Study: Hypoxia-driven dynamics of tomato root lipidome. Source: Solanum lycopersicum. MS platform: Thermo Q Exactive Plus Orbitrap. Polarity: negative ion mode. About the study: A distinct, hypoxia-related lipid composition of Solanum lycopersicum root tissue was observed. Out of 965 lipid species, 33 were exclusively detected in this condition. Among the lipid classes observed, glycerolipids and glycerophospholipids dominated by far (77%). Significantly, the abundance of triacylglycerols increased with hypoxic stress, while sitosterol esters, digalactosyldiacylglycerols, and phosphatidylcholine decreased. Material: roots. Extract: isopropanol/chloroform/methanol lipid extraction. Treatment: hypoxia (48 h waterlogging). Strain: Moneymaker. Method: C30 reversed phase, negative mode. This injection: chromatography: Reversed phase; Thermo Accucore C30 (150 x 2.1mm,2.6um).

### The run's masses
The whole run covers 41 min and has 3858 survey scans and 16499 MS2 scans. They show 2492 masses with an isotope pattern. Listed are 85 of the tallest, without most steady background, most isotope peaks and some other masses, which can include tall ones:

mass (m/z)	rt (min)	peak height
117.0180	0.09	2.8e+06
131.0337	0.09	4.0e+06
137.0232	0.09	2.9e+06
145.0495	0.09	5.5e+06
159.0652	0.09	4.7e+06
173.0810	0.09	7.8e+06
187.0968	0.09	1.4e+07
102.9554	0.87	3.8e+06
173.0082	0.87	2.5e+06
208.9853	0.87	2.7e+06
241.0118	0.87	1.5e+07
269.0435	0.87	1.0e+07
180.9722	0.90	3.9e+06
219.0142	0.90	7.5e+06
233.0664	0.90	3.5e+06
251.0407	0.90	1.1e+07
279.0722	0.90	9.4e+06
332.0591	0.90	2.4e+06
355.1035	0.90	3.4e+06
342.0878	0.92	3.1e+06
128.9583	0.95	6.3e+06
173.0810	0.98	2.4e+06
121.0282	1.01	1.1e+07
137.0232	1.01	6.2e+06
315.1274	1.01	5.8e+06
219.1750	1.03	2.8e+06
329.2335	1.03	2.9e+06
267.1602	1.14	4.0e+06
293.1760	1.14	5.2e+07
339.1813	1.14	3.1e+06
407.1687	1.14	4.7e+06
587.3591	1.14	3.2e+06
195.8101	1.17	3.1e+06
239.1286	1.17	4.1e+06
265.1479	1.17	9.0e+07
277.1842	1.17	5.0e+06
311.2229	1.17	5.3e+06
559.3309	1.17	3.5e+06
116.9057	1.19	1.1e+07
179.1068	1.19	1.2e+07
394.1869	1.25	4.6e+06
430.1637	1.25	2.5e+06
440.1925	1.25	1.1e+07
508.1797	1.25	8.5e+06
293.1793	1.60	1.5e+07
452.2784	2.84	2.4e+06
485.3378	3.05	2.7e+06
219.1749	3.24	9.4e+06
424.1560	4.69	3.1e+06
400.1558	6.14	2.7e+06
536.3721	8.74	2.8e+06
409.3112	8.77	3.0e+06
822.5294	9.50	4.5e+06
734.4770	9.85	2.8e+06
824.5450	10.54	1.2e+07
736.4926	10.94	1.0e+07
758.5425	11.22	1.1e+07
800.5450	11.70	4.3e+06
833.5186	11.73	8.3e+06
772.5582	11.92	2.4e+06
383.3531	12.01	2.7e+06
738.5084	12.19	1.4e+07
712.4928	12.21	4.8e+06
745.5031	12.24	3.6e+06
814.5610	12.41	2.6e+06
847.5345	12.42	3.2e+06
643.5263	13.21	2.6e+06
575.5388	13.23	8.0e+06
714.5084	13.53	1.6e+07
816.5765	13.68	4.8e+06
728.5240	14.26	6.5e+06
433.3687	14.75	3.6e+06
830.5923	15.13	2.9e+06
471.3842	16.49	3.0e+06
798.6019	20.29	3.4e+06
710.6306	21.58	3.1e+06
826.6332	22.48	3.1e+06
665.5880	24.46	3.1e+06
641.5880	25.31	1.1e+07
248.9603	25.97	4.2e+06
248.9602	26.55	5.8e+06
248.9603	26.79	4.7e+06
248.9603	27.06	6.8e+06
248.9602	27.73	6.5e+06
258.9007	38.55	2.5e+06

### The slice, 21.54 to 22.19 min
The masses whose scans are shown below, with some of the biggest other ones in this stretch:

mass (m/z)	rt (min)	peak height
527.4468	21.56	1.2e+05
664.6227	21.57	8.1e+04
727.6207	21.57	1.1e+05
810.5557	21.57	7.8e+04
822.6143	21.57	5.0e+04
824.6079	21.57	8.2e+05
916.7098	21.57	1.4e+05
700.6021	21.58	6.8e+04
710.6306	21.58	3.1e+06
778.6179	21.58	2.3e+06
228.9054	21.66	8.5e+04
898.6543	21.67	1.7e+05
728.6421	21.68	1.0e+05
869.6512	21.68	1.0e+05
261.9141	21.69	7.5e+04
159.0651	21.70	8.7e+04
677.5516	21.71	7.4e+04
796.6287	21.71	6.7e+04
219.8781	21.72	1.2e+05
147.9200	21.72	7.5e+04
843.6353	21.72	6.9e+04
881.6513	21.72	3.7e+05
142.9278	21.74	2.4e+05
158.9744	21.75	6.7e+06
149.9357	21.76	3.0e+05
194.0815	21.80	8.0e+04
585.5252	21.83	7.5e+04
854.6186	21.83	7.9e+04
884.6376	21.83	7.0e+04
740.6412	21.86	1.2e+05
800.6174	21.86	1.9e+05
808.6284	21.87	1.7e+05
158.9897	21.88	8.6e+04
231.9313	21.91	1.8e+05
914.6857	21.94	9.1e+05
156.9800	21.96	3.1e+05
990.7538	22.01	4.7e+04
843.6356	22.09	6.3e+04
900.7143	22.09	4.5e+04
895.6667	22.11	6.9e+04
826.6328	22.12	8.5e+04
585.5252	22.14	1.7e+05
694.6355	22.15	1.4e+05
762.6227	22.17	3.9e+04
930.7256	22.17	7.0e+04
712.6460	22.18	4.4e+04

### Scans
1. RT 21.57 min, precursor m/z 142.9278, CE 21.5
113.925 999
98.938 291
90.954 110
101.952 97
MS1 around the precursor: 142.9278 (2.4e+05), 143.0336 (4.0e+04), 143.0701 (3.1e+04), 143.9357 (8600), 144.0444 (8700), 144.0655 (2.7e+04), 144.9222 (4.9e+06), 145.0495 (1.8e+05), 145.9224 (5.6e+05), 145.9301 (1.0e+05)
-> Likely inorganic or metal-containing ion.

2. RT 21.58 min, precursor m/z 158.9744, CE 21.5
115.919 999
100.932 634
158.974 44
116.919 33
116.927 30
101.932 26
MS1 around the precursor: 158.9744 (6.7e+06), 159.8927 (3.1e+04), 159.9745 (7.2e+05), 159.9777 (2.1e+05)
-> Likely inorganic or metal-containing ion.

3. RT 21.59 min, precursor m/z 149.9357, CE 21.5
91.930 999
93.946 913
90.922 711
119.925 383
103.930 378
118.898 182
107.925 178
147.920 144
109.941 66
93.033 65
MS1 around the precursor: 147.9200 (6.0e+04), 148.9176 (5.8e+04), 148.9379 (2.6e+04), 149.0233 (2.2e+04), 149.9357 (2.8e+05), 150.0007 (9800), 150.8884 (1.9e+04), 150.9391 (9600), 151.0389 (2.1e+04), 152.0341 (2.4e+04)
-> Likely inorganic or metal-containing ion.

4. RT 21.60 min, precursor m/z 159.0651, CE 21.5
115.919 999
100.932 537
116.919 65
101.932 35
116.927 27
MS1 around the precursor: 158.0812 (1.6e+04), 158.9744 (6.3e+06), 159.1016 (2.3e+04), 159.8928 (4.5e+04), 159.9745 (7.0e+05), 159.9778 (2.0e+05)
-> Likely inorganic or metal-containing ion. The spectrum may be mixed.

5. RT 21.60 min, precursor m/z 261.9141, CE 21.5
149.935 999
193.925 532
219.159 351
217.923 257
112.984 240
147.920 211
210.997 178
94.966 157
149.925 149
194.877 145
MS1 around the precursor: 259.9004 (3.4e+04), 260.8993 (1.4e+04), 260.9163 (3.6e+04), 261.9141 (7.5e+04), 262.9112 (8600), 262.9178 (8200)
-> Likely inorganic or metal-containing ion.

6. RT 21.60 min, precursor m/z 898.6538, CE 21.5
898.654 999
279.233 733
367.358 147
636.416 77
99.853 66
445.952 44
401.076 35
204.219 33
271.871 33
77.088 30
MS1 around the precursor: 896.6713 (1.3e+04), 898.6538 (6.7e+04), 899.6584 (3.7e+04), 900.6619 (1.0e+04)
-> Ion C50H93NO10P-, likely [M-H]- of C50H94NO10P; structure open. Class: Glycerophospholipids.
Annotated peaks: m/z 279.233 C18H31O2-; m/z 367.358 C24H47O2-; m/z 636.416 C36H61O7P-•; m/z 898.654 C50H93NO10P- (precursor)

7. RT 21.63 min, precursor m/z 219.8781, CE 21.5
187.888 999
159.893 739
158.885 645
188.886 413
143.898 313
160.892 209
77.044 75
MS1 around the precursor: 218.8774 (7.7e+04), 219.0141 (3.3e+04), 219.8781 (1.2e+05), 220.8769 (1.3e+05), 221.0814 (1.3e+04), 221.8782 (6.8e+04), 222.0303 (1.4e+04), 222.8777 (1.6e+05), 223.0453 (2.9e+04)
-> Likely inorganic or metal-containing ion.

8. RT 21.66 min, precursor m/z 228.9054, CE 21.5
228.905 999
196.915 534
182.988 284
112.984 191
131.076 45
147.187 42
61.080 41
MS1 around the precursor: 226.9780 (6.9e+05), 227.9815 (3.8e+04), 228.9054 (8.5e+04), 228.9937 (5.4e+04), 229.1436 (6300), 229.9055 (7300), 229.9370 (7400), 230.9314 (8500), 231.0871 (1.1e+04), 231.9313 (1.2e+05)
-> Likely inorganic or metal-containing ion.

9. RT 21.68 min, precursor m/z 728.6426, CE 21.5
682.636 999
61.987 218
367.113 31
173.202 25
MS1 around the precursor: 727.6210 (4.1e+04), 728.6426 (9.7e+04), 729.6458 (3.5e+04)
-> Best ion formula, uncertain: C43H86NO7-. A better scan would help confirm this.
Annotated peaks: m/z 682.636 C42H84NO5- loss of CH2O2

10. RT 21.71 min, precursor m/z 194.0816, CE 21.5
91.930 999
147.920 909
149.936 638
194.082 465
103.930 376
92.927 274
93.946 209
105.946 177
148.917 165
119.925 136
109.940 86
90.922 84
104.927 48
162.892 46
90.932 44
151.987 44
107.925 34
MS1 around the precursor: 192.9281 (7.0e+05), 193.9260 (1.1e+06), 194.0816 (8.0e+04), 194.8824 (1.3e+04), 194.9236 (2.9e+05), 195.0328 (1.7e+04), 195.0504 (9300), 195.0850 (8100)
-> Likely inorganic or metal-containing ion. The spectrum may be mixed.

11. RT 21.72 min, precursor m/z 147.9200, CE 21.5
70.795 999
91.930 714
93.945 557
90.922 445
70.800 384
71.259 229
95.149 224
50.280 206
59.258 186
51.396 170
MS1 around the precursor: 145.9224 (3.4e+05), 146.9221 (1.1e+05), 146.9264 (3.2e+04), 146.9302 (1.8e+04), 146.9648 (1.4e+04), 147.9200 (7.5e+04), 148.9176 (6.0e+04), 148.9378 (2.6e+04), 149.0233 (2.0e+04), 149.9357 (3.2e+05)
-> Likely inorganic or metal-containing ion. A better scan would help confirm this.

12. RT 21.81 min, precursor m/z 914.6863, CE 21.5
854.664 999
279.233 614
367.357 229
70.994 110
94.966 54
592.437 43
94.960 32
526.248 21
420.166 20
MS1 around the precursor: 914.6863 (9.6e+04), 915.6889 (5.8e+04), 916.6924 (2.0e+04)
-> [M+HCOO]- of PC 18:2_24:0, C50H96NO8P (rule-based lipid annotation). Chain lengths come from the fragments; sn-positions and double-bond positions are open.
Annotated peaks: m/z 279.233 C18H31O2-; m/z 367.357 C24H47O2-; m/z 854.664 C49H93NO8P- loss of C2H4O2

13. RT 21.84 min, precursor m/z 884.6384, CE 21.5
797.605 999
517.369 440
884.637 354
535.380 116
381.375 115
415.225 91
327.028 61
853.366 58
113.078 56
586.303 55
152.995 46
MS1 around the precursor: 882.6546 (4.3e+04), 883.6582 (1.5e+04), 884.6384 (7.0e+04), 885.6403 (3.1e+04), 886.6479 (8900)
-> The ion is C49H91NO10P-. Class: Glycerophospholipids.
Annotated peaks: m/z 327.028 C13H12O8P-; m/z 415.225 C21H36O6P-; m/z 517.369 C31H52NO3P-•; m/z 535.380 C31H54NO4P-•; m/z 797.605 C46H86O8P- loss of C3H5NO2; m/z 884.637 C49H91NO10P- (precursor)

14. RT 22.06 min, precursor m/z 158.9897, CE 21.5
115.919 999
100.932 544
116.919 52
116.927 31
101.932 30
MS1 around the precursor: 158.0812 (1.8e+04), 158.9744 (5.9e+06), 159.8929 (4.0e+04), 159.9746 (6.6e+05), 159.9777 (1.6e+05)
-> Likely inorganic or metal-containing ion. The spectrum may be mixed.

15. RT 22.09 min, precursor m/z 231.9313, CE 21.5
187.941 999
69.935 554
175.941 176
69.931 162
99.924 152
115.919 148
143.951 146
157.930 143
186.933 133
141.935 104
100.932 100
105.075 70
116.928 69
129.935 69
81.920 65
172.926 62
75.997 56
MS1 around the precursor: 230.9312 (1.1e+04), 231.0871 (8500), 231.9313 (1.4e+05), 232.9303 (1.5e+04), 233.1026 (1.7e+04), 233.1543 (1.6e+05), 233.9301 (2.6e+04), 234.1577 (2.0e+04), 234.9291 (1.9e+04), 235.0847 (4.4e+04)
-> Likely inorganic or metal-containing ion.

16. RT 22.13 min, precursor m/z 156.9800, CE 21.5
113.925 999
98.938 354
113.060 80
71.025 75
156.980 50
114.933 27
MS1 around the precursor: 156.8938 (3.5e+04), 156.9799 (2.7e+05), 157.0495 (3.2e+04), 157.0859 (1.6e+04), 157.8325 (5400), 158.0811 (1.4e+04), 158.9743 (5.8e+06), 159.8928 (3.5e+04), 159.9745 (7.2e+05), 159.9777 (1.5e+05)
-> Likely inorganic or metal-containing ion.

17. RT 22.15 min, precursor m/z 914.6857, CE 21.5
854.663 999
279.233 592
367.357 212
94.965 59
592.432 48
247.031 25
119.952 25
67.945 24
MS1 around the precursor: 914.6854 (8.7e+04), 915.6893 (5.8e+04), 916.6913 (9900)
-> Level 3: PC 18:2_24:0 | C50H96NO8P | [M+HCOO]-.
Annotated peaks: m/z 279.233 C18H31O2-; m/z 854.663 C49H93NO8P- loss of C2H4O2

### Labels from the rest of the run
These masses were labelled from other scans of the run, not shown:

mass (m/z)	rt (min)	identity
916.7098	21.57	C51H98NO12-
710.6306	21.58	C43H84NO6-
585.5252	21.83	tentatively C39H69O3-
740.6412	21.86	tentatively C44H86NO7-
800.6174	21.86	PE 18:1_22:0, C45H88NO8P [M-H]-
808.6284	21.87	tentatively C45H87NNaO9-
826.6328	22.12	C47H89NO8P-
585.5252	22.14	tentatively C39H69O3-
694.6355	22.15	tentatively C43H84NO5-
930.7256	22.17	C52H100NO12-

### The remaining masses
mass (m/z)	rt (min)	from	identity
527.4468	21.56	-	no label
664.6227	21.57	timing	probably [M-H]- of the molecule that gives 710.6306 (C42H83NO4)
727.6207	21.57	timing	probably [M+NO3]- of the molecule that gives 710.6306 (C42H83NO4)
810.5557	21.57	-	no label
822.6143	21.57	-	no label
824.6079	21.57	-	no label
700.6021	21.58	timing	probably [M+Cl]- of the molecule that gives 710.6306 (C42H83NO4)
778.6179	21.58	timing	probably [M+HCOO+HCOONa]- of the molecule that gives 710.6306 (C42H83NO4)
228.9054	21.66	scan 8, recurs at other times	probably an inorganic or metal-containing ion (perhaps background, or a peak's tail)
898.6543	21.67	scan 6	probably C50H94NO10P [M-H]-
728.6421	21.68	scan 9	tentatively C43H86NO7-
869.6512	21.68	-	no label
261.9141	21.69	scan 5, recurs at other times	probably an inorganic or metal-containing ion (perhaps background, or a peak's tail)
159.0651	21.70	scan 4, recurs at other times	probably an inorganic or metal-containing ion (perhaps background, or a peak's tail)
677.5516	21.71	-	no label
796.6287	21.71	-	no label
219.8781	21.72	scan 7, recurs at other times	probably an inorganic or metal-containing ion (perhaps background, or a peak's tail)
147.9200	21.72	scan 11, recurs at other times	probably an inorganic or metal-containing ion (perhaps background, or a peak's tail)
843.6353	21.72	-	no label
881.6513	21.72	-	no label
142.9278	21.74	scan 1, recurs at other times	probably an inorganic or metal-containing ion (perhaps background, or a peak's tail)
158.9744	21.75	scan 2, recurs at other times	probably an inorganic or metal-containing ion (perhaps background, or a peak's tail)
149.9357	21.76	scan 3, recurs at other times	probably an inorganic or metal-containing ion (perhaps background, or a peak's tail)
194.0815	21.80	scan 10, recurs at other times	probably an inorganic or metal-containing ion (perhaps background, or a peak's tail)
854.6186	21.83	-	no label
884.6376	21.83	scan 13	C49H91NO10P-
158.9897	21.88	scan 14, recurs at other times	probably an inorganic or metal-containing ion (perhaps background, or a peak's tail)
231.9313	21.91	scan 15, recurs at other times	probably an inorganic or metal-containing ion (perhaps background, or a peak's tail)
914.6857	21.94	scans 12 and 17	PC 18:2_24:0, C50H96NO8P [M+HCOO]-
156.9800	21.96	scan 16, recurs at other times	probably an inorganic or metal-containing ion (perhaps background, or a peak's tail)
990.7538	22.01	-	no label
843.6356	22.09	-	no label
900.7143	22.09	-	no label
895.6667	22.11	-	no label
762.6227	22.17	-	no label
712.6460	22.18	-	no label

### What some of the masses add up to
- At 21.58 min, 5 masses probably come from one molecule, C42H83NO4: 710.6306 [M+HCOO]-, 664.6227 [M-H]-, 700.6021 [M+Cl]-, 727.6207 [M+NO3]- and 778.6179 [M+HCOO+HCOONa]-.